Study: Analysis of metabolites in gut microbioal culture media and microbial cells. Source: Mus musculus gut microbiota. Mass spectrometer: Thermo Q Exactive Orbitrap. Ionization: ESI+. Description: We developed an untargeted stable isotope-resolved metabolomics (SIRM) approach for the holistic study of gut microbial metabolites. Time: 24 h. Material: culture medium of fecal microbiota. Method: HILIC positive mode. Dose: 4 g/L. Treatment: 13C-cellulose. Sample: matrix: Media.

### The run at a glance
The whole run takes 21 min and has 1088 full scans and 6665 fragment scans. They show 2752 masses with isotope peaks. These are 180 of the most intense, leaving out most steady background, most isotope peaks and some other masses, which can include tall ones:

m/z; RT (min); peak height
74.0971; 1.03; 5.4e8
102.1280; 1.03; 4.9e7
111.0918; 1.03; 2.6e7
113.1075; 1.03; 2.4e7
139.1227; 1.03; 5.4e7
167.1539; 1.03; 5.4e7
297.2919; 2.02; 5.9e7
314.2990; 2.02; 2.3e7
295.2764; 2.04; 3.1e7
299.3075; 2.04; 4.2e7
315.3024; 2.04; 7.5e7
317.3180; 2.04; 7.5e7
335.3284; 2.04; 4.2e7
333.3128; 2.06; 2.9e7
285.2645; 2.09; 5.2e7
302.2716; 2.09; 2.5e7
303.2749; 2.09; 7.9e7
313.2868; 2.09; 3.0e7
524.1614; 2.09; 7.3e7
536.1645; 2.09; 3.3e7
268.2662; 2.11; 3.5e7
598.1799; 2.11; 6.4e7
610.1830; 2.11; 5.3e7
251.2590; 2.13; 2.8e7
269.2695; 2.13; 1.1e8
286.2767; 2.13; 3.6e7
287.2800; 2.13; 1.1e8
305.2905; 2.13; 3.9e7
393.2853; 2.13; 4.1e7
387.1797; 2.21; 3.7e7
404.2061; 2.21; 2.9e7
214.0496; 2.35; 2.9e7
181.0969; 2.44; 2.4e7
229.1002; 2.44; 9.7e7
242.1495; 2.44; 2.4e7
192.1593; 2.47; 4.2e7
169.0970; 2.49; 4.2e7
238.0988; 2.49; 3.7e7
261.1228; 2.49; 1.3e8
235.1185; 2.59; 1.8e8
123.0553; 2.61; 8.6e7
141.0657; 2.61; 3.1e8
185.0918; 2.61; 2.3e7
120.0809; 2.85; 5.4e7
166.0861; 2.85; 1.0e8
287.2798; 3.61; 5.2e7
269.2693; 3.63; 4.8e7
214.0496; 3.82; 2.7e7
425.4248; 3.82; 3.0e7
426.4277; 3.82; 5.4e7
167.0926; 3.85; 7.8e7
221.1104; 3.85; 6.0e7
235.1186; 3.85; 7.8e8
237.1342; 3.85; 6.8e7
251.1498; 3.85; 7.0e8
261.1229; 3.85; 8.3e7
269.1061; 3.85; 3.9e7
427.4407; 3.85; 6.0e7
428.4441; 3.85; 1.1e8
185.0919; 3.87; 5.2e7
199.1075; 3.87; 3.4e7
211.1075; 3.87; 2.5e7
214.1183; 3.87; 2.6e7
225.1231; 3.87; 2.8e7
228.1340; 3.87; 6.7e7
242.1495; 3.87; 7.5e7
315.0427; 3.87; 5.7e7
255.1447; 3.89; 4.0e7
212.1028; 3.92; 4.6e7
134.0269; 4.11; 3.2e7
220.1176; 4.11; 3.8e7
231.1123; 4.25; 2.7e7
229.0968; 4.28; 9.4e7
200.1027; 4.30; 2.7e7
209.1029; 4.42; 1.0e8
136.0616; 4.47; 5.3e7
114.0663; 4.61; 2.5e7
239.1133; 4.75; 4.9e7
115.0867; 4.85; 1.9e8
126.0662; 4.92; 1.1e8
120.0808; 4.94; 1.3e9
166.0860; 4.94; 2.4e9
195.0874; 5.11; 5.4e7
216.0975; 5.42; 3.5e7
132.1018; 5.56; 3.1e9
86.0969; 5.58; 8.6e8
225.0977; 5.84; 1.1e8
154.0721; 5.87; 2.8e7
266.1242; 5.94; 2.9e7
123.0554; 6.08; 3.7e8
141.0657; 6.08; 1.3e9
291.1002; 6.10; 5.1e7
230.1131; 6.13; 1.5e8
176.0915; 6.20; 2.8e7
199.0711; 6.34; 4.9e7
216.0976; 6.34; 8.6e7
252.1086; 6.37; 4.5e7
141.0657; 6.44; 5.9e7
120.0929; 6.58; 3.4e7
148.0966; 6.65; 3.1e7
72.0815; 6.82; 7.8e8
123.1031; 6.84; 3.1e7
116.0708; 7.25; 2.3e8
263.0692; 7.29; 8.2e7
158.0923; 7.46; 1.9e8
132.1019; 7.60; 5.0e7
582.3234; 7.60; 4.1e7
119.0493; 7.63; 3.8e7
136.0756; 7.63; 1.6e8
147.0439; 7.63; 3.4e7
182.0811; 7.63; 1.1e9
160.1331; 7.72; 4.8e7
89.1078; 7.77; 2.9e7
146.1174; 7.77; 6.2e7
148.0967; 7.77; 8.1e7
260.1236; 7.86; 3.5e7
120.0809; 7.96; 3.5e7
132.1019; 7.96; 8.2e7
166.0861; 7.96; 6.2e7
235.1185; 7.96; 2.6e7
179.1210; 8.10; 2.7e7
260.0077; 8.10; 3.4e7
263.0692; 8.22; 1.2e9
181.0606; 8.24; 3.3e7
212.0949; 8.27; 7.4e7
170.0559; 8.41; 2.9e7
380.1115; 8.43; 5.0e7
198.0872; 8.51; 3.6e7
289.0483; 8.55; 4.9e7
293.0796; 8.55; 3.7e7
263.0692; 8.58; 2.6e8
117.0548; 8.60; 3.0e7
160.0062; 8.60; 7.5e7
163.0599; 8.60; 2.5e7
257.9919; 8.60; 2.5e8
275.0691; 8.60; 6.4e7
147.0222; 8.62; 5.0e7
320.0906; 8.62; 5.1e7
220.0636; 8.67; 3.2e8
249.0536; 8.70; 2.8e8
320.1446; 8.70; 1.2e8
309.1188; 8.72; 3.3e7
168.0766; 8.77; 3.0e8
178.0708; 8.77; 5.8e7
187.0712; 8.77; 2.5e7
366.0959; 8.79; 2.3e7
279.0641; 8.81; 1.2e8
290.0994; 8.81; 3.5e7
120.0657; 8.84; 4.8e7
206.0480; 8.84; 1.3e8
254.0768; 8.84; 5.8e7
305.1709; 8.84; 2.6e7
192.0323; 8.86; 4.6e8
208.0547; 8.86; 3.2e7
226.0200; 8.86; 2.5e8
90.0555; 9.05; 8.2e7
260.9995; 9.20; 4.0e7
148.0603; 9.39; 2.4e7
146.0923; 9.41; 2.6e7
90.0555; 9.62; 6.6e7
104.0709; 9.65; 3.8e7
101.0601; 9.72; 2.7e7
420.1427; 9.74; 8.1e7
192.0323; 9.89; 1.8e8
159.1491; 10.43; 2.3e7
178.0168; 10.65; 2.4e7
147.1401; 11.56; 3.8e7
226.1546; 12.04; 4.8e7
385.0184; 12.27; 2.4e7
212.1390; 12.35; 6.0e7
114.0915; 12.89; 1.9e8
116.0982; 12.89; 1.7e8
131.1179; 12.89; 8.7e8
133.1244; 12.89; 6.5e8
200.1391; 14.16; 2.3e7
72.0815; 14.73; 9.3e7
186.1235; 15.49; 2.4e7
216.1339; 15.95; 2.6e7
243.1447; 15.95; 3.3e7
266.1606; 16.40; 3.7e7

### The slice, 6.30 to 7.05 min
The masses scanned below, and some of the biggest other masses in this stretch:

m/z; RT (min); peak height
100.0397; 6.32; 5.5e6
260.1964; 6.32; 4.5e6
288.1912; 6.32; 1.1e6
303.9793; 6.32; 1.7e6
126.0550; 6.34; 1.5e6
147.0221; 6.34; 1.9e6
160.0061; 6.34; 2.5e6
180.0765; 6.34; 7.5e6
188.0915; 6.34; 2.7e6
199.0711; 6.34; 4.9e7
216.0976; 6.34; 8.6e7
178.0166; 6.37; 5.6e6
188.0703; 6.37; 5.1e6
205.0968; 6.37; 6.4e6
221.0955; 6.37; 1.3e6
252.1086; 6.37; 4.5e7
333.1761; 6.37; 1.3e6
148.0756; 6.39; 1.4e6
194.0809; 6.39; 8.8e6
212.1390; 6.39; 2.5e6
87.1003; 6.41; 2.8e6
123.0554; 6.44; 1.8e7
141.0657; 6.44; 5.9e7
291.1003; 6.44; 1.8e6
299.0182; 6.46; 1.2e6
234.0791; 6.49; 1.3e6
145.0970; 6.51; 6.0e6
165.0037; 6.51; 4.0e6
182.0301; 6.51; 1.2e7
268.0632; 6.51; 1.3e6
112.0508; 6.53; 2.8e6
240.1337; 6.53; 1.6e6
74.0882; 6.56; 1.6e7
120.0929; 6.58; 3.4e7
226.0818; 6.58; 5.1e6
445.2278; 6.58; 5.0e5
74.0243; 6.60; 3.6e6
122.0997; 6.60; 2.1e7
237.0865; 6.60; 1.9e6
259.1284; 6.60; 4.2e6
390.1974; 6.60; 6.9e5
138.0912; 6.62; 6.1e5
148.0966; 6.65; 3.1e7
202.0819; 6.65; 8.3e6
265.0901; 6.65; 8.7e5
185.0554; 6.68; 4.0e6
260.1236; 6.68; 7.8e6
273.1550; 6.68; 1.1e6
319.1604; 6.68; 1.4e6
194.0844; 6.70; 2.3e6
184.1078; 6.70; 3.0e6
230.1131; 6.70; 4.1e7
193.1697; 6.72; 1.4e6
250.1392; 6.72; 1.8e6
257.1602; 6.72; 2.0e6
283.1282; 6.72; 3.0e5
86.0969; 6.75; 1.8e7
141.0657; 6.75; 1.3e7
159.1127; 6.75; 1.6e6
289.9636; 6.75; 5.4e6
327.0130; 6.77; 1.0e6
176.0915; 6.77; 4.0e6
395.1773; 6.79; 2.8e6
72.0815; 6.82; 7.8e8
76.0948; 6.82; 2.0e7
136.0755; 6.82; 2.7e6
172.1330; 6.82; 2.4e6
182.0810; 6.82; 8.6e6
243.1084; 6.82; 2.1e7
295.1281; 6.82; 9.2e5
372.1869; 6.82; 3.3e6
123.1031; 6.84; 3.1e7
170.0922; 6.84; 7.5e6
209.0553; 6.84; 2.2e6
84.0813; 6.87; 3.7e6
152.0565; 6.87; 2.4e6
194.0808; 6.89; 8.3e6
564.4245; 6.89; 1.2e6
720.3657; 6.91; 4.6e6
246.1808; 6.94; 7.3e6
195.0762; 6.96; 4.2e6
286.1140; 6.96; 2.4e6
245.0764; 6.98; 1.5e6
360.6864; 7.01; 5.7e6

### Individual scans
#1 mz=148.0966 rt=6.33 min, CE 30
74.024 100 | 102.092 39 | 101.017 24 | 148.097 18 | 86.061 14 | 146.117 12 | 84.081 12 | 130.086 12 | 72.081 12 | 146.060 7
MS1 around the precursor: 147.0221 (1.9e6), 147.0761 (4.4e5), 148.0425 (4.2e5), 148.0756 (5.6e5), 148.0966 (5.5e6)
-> Composition C6H14NO3+; not identified further.
Assigned peaks:
72.081 C4H10N+ (C2H4O3 lost)
74.024 C2H4NO2+ (C4H10O lost)
84.081 C5H10N+ (CH2O2 + H2O lost)
86.061 C4H8NO+ (C2H6O2 lost)
102.092 C5H12NO+ (CH2O2 lost)
130.086 C6H12NO2+ (H2O lost)
148.097 C6H14NO3+ (precursor)

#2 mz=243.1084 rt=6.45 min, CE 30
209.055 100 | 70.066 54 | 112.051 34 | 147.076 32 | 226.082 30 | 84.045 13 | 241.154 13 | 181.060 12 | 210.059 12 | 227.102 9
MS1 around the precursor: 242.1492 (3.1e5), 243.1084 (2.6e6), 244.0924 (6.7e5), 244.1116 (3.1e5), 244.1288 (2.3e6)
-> Composition C9H15N4O4+; not identified further. Another ion of the same compound would help confirm this.
Assigned peaks:
70.066 C4H8N+
84.045 C4H6NO+
112.051 C4H6N3O+
147.076 C5H11N2O3+ (C4H4N2O lost)
181.060 C8H9N2O3+ (CH6N2O lost)
226.082 C9H12N3O4+ (NH3 lost)

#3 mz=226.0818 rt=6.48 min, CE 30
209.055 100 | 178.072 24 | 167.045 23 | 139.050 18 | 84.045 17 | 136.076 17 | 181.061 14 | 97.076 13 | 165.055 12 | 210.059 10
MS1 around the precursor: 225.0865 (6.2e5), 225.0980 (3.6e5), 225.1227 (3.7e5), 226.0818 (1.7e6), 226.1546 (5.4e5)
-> Composition C9H12N3O4+; not identified further.
Assigned peaks:
84.045 C4H6NO+
97.076 C5H9N2+
136.076 C8H10NO+ (CH2N2O3 lost)
139.050 C6H7N2O2+ (C3H5NO2 lost)
167.045 C7H7N2O3+ (C2H5NO lost)
181.061 C8H9N2O3+ (CH3NO lost)
209.055 C9H9N2O4+ (NH3 lost)

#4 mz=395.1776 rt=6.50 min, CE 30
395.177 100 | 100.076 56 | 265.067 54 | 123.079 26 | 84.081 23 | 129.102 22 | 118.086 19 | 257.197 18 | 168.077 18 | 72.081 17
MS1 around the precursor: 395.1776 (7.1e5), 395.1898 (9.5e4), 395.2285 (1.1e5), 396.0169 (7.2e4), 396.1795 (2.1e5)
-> Small ions: 168.077 C7H10N3O2+, 129.102 C6H13N2O+, 118.086 C5H12NO2+, 100.076 C5H10NO+, 84.081 C5H10N+, 72.081 C4H10N+.

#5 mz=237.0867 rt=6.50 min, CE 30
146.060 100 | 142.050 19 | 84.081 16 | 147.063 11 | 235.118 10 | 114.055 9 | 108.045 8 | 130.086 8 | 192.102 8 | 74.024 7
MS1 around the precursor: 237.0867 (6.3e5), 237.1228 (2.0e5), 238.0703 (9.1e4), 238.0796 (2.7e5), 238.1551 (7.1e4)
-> Ion C11H13N2O4+, likely [M+H]+ of C11H12N2O4; structure open.
Assigned peaks:
74.024 C2H4NO2+
84.081 C5H10N+
108.045 C6H6NO+
114.055 C5H8NO2+
142.050 C6H8NO3+ (C5H5NO lost)
146.060 C9H8NO+ (C2H5NO3 lost)
Structure candidates for C11H12N2O4 [M+H]+, most likely first:
3-(3-hydroxy-2-oxo-2,3-dihydro-1H-indol-3-yl)-alanine, NC(CC1(O)C(=O)Nc2ccccc21)C(=O)O: 0.22
O=C(O)C1CC2(O)c3ccccc3NC2(O)N1: 0.04
something else: 0.74

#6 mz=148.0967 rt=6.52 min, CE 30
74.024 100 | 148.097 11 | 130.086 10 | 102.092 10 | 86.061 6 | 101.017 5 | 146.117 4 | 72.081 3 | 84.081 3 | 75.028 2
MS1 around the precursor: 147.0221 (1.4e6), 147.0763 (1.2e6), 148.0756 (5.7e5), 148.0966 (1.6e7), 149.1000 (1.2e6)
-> Composition C6H14NO3+; not identified further. Class: Carboxylic acids and derivatives.
Assigned peaks:
74.024 C2H4NO2+ (C4H10O lost)
86.061 C4H8NO+ (C2H6O2 lost)
102.092 C5H12NO+ (CH2O2 lost)
130.086 C6H12NO2+ (H2O lost)
148.097 C6H14NO3+ (precursor)

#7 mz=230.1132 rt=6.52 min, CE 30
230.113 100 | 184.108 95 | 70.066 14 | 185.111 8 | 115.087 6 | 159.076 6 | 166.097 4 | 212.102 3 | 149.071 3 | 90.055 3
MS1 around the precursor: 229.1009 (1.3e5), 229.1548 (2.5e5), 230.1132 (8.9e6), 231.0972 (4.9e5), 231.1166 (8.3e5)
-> Ion C9H16N3O4+, likely [M+H]+ of C9H15N3O4; structure open. Class: Carboxylic acids and derivatives.
Assigned peaks:
70.066 C4H8N+
115.087 C5H11N2O+
159.076 C6H11N2O3+ (C3H5NO lost)
166.097 C8H12N3O+ (CH2O2 + H2O lost)
184.108 C8H14N3O2+ (CH2O2 lost)
230.113 C9H16N3O4+ (precursor)

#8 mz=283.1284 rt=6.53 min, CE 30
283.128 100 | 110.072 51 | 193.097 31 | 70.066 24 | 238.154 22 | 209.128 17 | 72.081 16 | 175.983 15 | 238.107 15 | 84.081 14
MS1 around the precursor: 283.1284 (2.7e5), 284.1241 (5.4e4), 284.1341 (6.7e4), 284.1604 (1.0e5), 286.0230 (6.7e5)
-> Tentative composition C13H19N2O5+. This spectrum alone may not be enough to confirm it.
Assigned peaks:
70.066 C4H8N+
72.081 C4H10N+
84.081 C5H10N+
193.097 C10H13N2O2+ (C3H6O3 lost)
209.128 C11H17N2O2+ (C2H2O3 lost)
238.107 C12H16NO4+ (CH3NO lost)
283.128 C13H19N2O5+ (precursor)

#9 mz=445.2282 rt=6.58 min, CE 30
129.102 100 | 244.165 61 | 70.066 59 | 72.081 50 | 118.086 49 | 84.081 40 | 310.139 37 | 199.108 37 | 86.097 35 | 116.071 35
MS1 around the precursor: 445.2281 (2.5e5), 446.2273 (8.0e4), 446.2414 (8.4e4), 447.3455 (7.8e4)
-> Small ions: 129.102 C6H13N2O+, 118.086 C5H12NO2+, 116.071 C5H10NO2+, 86.097 C5H12N+, 84.081 C5H10N+, 72.081 C4H10N+, 70.066 C4H8N+. Candidate ion formulas, none certain: C19H33N4O8+ 0.12.

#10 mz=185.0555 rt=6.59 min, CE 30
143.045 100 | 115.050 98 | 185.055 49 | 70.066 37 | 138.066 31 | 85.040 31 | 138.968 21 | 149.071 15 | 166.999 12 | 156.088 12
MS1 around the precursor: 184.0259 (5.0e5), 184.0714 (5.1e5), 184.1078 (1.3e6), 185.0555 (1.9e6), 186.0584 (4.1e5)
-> Tentative composition C7H9N2O4+.
Assigned peaks:
70.066 C4H8N+
85.040 C3H5N2O+
115.050 C4H7N2O2+ (C3H2O2 lost)
143.045 C5H7N2O3+ (C2H2O lost)
185.055 C7H9N2O4+ (precursor)

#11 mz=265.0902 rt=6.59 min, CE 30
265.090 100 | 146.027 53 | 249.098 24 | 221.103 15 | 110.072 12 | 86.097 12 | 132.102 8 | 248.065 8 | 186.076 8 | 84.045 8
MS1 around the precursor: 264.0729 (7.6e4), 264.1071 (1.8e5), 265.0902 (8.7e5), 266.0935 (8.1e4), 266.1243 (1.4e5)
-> Composition C9H14N4NaO4+; not identified further. Another ion of the same compound would help confirm this.

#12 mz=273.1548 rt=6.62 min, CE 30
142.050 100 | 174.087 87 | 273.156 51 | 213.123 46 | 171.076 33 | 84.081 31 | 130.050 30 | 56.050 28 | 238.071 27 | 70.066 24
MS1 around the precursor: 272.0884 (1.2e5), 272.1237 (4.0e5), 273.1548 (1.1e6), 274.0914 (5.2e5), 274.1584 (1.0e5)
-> Tentative composition C11H21N4O4+. Another ion of the same compound would help confirm this.
Assigned peaks:
56.050 C3H6N+
70.066 C4H8N+
84.081 C5H10N+
130.050 C5H8NO3+
142.050 C6H8NO3+
171.076 C7H11N2O3+
174.087 C6H12N3O3+ (C5H9NO lost)
213.123 C10H17N2O3+ (CH4N2O lost)
273.156 C11H21N4O4+ (precursor)

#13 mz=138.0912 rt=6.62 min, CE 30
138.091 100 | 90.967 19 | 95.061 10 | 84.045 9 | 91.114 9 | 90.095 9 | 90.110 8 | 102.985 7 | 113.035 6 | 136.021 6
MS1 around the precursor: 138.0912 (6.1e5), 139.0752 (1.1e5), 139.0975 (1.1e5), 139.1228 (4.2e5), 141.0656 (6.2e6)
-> Tentative composition C8H12NO+.

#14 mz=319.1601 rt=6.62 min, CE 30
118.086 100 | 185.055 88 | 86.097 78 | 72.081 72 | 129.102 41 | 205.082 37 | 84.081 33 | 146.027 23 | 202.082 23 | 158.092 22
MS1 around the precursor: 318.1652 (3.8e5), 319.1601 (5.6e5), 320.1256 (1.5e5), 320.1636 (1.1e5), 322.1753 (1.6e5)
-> Tentative composition C12H23N4O6+. Another ion of the same compound would help confirm this.
Assigned peaks:
72.081 C4H10N+
84.081 C5H10N+
86.097 C5H12N+
118.086 C5H12NO2+
129.102 C6H13N2O+
158.092 C6H12N3O2+
185.055 C7H9N2O4+
202.082 C7H12N3O4+
205.082 C7H13N2O5+

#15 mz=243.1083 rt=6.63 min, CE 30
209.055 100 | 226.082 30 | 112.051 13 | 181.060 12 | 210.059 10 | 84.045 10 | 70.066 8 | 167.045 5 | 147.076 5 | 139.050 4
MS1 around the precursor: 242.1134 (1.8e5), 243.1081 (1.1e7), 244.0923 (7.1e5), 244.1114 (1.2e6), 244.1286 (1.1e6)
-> Composition C9H15N4O4+; not identified further. Much of the strong signal is not assigned to this ion.

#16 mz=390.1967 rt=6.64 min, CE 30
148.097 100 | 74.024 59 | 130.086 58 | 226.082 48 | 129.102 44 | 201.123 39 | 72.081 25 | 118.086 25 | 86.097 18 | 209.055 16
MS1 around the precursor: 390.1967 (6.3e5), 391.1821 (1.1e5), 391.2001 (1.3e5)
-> Small ions: 148.097 C6H14NO3+, 130.086 C6H12NO2+, 129.102 C6H13N2O+, 118.086 C5H12NO2+, 86.097 C5H12N+, 74.024 C2H4NO2+, 72.081 C4H10N+.

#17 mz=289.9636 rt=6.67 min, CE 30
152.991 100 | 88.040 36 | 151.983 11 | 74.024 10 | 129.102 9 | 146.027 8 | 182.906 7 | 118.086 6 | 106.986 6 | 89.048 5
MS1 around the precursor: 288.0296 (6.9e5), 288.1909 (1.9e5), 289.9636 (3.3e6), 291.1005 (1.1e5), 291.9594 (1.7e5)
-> Small ions: 88.040 C3H6NO2+, 74.024 C2H4NO2+.

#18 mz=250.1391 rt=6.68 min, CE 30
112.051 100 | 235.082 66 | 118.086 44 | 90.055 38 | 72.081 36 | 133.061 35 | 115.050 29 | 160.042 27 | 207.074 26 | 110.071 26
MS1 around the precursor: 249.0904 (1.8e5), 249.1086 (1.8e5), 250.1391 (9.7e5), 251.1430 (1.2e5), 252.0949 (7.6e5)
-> Small ions: 118.086 C5H12NO2+, 115.050 C4H7N2O2+, 110.071 C5H8N3+, 90.055 C3H8NO2+, 72.081 C4H10N+.

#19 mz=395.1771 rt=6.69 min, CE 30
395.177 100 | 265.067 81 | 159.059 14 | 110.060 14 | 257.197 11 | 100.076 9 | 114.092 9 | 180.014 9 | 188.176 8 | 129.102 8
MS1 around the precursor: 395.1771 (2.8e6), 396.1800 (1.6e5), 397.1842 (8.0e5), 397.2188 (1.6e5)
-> Small ions: 129.102 C6H13N2O+, 114.092 C6H12NO+, 110.060 C6H8NO+, 100.076 C5H10NO+.

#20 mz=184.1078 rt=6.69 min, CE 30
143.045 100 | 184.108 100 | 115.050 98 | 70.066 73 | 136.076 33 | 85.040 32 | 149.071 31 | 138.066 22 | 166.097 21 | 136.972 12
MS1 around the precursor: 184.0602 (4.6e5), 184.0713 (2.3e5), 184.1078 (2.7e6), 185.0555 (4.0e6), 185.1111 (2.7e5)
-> Composition C8H14N3O2+; not identified further.
Assigned peaks:
70.066 C4H8N+
85.040 C3H5N2O+ (C5H9NO lost)
115.050 C4H7N2O2+ (C4H7N lost)
138.066 C6H8N3O+ (C2H6O lost)
149.071 C8H9N2O+ (H2O + NH3 lost)
166.097 C8H12N3O+ (H2O lost)
184.108 C8H14N3O2+ (precursor)

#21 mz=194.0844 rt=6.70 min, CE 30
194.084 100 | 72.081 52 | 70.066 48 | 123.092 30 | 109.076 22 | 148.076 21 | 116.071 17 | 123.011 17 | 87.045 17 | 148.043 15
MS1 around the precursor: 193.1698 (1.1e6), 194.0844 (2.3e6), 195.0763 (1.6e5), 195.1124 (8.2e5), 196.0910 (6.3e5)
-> Ion C7H16NO3S+, likely [M+H]+ of C7H15NO3S; structure open.
Assigned peaks:
70.066 C4H8N+
72.081 C4H10N+
87.045 C4H7O2+
116.071 C5H10NO2+ (C2H6OS lost)
123.011 C3H7O3S+ (C4H9N lost)
148.043 C5H10NO2S+ (C2H6O lost)
194.084 C7H16NO3S+ (precursor)

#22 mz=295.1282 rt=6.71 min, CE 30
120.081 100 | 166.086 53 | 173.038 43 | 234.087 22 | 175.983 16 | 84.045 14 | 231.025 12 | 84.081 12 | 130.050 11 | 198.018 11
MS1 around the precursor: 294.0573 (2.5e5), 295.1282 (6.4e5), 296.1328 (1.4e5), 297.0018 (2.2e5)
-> Tentatively Glutamylphenylalanine, NC(CCC(=O)NC(Cc1ccccc1)C(=O)O)C(=O)O (C14H18N2O5, [M+H]+). Class: Carboxylic acids and derivatives.
Assigned peaks:
84.045 C4H6NO+
84.081 C5H10N+
120.081 C8H10N+
130.050 C5H8NO3+
166.086 C9H12NO2+
Structure candidates for C14H18N2O5 [M+H]+, most likely first:
Glutamylphenylalanine, NC(CCC(=O)NC(Cc1ccccc1)C(=O)O)C(=O)O: 0.61
something else: 0.39

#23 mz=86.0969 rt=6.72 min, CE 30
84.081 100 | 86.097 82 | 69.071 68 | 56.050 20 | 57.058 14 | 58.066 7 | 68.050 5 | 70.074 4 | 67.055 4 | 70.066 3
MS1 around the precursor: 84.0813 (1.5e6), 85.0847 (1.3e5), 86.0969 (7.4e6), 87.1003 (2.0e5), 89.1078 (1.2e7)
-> Ion C5H12N+, likely [M+H]+ of C5H11N; structure open.
Assigned peaks:
56.050 C3H6N+ (C2H6 lost)
58.066 C3H8N+ (C2H4 lost)
69.071 C5H9+ (NH3 lost)
86.097 C5H12N+ (precursor)
Structure candidates for C5H11N [M+H]+, most likely first:
Piperidine, C1CCNCC1: 0.19
Cyclopentylamine, NC1CCCC1: 0.06
something else: 0.75

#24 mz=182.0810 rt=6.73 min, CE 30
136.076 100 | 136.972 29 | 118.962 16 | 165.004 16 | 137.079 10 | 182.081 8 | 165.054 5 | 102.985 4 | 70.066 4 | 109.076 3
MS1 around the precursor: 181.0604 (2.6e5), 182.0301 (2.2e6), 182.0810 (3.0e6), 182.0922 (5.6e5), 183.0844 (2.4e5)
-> Ion C9H12NO3+, likely [M+H]+ of C9H11NO3; structure open.
Assigned peaks:
136.076 C8H10NO+ (CH2O2 lost)
165.054 C9H9O3+ (NH3 lost)
182.081 C9H12NO3+ (precursor)
Structure candidates, most likely first:
o-Tyrosine, NC(Cc1ccccc1O)C(=O)O as [M+H]+: 0.43
3-Hydroxyphenylalanine, NC(Cc1cccc(O)c1)C(=O)O as [M+H]+: 0.08
2-(3-hydroxypyridin-1-ium-1-yl)butanoic acid, CCC(C(=O)O)[n+]1cccc(O)c1 as [M]+: 0.03
something else: 0.46

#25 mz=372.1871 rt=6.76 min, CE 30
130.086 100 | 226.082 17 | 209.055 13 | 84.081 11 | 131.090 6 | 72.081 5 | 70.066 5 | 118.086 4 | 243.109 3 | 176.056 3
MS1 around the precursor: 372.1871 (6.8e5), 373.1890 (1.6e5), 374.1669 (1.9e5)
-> Tentative composition C15H26N5O6+. Another ion of the same compound would help confirm this.
Assigned peaks:
70.066 C4H8N+
72.081 C4H10N+
84.081 C5H10N+
118.086 C5H12NO2+
130.086 C6H12NO2+
209.055 C9H9N2O4+
226.082 C9H12N3O4+

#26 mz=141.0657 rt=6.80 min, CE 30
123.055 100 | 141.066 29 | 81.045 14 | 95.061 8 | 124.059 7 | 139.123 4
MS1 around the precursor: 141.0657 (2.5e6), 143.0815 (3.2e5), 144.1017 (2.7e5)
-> Tentatively imidazole propionate, O=C(O)CCc1c[nH]cn1 (C6H8N2O2, [M+H]+). Class: Azoles.
Assigned peaks:
81.045 C4H5N2+ (C2H4O2 lost)
95.061 C5H7N2+ (CH2O2 lost)
123.055 C6H7N2O+ (H2O lost)
141.066 C6H9N2O2+ (precursor)
Structure candidates for C6H8N2O2 [M+H]+, most likely first:
imidazole propionate, O=C(O)CCc1c[nH]cn1: 0.52
2-(1,2-dihydropyrazin-2-yl)acetic acid, O=C(O)CC1C=NC=CN1: 0.05
something else: 0.43

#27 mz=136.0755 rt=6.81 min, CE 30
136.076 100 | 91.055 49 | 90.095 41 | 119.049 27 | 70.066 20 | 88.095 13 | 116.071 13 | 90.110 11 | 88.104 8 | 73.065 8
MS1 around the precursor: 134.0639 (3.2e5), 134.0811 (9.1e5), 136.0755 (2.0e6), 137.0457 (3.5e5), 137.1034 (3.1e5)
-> Composition C8H10NO+; not identified further.

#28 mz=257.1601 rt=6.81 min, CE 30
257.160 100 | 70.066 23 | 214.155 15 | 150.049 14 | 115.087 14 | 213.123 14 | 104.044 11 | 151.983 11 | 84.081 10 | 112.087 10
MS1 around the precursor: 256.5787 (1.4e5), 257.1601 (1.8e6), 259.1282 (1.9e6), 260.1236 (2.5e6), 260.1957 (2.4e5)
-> Tentative composition C11H21N4O3+. Another ion of the same compound would help confirm this.
Assigned peaks:
70.066 C4H8N+
84.081 C5H10N+
112.087 C5H10N3+
115.087 C5H11N2O+
213.123 C10H17N2O3+ (CH4N2 lost)
214.155 C10H20N3O2+ (HNCO lost)
257.160 C11H21N4O3+ (precursor)

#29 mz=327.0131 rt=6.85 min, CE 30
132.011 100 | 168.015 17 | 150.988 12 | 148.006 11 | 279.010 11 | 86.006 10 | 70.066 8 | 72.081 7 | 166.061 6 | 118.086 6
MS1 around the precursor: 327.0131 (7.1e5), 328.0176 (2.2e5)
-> Precursor loses CH4S to 279.010. Small ions: 118.086 C5H12NO2+, 72.081 C4H10N+, 70.066 C4H8N+.

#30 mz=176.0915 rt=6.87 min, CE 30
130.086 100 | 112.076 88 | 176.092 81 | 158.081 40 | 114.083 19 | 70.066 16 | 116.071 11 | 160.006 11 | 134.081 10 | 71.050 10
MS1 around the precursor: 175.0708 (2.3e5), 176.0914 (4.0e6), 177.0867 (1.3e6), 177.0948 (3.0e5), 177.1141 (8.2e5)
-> Ion C7H14NO4+, likely [M+H]+ of C7H13NO4; structure open. Class: Carboxylic acids and derivatives.
Assigned peaks:
70.066 C4H8N+
71.050 C4H7O+
112.076 C6H10NO+ (CH2O2 + H2O lost)
116.071 C5H10NO2+ (C2H4O2 lost)
130.086 C6H12NO2+ (CH2O2 lost)
134.081 C5H12NO3+ (C2H2O lost)
158.081 C7H12NO3+ (H2O lost)
176.092 C7H14NO4+ (precursor)
Structure candidates for C7H13NO4 [M+H]+, most likely first:
2-(ethylamino)pentanedioic acid, CCNC(CCC(=O)O)C(=O)O: 0.13
something else: 0.87

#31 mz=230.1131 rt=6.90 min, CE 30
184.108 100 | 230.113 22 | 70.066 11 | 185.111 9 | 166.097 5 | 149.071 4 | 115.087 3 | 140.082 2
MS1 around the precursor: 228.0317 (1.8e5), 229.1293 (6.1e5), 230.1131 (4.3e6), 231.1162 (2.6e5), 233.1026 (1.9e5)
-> Ion C9H16N3O4+, likely [M+H]+ of C9H15N3O4; structure open. Class: Carboxylic acids and derivatives.
Assigned peaks:
70.066 C4H8N+
149.071 C8H9N2O+
166.097 C8H12N3O+ (CH2O2 + H2O lost)
184.108 C8H14N3O2+ (CH2O2 lost)
230.113 C9H16N3O4+ (precursor)

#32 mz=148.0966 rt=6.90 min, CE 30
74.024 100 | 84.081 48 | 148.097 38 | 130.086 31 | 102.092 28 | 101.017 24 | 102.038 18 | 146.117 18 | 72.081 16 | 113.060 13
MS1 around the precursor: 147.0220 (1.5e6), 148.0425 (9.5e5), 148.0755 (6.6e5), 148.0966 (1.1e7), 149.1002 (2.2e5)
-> Composition C6H14NO3+; not identified further. Class: Carboxylic acids and derivatives.
Assigned peaks:
72.081 C4H10N+ (C2H4O3 lost)
74.024 C2H4NO2+ (C4H10O lost)
84.081 C5H10N+ (CH2O2 + H2O lost)
102.092 C5H12NO+ (CH2O2 lost)
113.060 C6H9O2+ (H2O + NH3 lost)
130.086 C6H12NO2+ (H2O lost)
148.097 C6H14NO3+ (precursor)

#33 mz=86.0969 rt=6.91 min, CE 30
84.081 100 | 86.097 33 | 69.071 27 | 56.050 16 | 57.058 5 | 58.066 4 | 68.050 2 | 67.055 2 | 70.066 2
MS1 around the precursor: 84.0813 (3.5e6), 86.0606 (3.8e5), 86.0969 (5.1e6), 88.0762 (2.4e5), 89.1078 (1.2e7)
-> Ion C5H12N+, likely [M+H]+ of C5H11N; structure open.

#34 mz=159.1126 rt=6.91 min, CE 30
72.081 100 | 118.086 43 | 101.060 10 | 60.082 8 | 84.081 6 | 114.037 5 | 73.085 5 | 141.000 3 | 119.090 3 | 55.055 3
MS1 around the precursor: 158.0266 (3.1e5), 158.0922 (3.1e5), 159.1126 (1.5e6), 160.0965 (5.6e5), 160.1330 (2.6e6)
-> Composition C7H15N2O2+; not identified further. Class: Carboxylic acids and derivatives.
Assigned peaks:
60.082 C3H10N+ (C4H5NO2 lost)
72.081 C4H10N+ (C3H5NO2 lost)
84.081 C5H10N+ (C2H5NO2 lost)
101.060 C5H9O2+ (C2H6N2 lost)
118.086 C5H12NO2+ (C2H3N lost)

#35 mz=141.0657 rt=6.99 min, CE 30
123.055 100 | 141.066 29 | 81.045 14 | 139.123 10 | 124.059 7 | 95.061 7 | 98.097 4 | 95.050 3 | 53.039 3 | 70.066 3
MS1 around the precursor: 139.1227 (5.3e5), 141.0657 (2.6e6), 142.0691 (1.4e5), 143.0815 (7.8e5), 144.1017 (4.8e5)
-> Ion C6H9N2O2+, likely [M+H]+ of C6H8N2O2; structure open.
Assigned peaks:
81.045 C4H5N2+ (C2H4O2 lost)
95.061 C5H7N2+ (CH2O2 lost)
123.055 C6H7N2O+ (H2O lost)
141.066 C6H9N2O2+ (precursor)
Structure candidates for C6H8N2O2 [M+H]+, most likely first:
imidazole propionate, O=C(O)CCc1c[nH]cn1: 0.18
something else: 0.82

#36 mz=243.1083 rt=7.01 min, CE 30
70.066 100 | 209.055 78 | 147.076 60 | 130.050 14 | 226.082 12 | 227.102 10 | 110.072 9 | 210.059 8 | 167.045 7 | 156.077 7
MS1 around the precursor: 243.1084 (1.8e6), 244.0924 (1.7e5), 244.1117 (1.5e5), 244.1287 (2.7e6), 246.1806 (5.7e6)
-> Composition C9H15N4O4+; not identified further. Another ion of the same compound would help confirm this.
Assigned peaks:
70.066 C4H8N+
110.072 C5H8N3+
130.050 C5H8NO3+
147.076 C5H11N2O3+ (C4H4N2O lost)
156.077 C6H10N3O2+ (C3H5NO2 lost)
167.045 C7H7N2O3+ (C2H8N2O lost)
226.082 C9H12N3O4+ (NH3 lost)

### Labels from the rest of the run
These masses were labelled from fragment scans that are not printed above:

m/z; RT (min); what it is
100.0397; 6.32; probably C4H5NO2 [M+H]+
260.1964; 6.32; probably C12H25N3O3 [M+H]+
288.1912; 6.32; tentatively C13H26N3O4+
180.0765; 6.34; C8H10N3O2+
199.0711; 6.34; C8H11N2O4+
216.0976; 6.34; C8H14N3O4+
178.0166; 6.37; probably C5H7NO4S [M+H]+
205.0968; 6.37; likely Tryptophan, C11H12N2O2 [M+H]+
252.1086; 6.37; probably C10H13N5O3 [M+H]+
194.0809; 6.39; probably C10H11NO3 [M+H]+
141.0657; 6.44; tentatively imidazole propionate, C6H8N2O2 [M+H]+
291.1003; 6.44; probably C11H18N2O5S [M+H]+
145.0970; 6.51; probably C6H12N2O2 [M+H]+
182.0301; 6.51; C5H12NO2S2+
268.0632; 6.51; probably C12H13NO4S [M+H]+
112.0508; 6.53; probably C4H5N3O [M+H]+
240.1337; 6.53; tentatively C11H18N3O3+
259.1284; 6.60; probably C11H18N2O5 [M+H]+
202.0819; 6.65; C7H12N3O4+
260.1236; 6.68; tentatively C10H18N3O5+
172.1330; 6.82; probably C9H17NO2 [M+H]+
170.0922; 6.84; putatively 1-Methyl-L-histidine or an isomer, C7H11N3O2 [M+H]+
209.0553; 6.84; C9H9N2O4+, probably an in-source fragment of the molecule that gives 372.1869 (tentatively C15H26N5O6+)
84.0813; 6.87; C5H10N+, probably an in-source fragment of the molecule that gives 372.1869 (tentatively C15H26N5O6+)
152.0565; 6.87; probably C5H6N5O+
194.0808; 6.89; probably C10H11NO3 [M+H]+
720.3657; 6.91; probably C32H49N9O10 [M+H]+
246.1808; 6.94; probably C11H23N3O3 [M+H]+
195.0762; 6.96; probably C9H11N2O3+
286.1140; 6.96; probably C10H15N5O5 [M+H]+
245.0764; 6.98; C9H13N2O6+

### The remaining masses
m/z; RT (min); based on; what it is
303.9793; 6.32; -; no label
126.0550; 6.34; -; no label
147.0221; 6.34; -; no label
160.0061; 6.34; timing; probably [M+H-H2O]+ of the molecule that gives 178.0166 (C5H7NO4S)
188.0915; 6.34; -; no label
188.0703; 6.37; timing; probably [M+H-NH3]+ of the molecule that gives 205.0968 (likely Tryptophan)
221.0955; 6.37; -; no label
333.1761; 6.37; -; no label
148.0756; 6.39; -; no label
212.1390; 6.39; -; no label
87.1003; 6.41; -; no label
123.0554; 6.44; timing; probably [M+H-H2O]+ of the molecule that gives 141.0657 (tentatively imidazole propionate)
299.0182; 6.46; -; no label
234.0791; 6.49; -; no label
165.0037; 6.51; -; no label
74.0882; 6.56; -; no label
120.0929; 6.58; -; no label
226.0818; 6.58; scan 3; C9H12N3O4+
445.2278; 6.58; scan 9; no label
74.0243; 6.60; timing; probably an in-source fragment of the molecule that gives 148.0966 (C6H14NO3+)
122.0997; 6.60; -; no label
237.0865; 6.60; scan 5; probably C11H12N2O4 [M+H]+
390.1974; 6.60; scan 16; no label
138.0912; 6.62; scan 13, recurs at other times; tentatively C8H12NO+ (perhaps background, or a peak's tail)
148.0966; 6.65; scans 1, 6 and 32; C6H14NO3+
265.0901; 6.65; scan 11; probably C9H14N4NaO4+
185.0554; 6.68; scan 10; tentatively C7H9N2O4+
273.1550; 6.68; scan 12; tentatively C11H21N4O4+
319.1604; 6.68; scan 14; tentatively C12H23N4O6+
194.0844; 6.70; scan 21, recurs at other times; probably C7H15NO3S [M+H]+ (perhaps background, or a peak's tail)
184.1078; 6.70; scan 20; C8H14N3O2+
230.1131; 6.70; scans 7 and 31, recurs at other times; probably C9H15N3O4 [M+H]+ (perhaps background, or a peak's tail)
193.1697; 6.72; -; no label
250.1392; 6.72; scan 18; no label
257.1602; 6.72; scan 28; tentatively C11H21N4O3+
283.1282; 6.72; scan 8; tentatively C13H19N2O5+
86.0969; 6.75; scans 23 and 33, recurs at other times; probably C5H11N [M+H]+ (perhaps background, or a peak's tail)
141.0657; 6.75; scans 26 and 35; tentatively imidazole propionate, C6H8N2O2 [M+H]+
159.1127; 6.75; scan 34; C7H15N2O2+
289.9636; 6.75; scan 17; no label
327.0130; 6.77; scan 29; no label
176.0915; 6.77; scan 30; probably C7H13NO4 [M+H]+
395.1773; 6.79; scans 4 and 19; no label
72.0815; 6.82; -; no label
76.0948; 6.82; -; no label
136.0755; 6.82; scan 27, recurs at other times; probably C8H10NO+ (perhaps background, or a peak's tail)
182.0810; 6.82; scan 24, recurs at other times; probably C9H11NO3 [M+H]+ (perhaps background, or a peak's tail)
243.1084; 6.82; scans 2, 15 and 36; probably C9H15N4O4+
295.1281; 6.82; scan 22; tentatively Glutamylphenylalanine, C14H18N2O5 [M+H]+
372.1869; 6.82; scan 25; tentatively C15H26N5O6+
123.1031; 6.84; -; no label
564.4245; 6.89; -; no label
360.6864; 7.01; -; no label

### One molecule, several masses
- At 6.37 min, 2 masses probably come from one molecule, likely Tryptophan (C11H12N2O2): 205.0968 [M+H]+ and 188.0703 [M+H-NH3]+.
- At 6.37 min, 2 masses probably come from one molecule, C5H7NO4S: 178.0166 [M+H]+ and 160.0061 [M+H-H2O]+.
- At 6.44 min, 2 masses probably come from one molecule, tentatively imidazole propionate (C6H8N2O2): 141.0657 [M+H]+ and 123.0554 [M+H-H2O]+.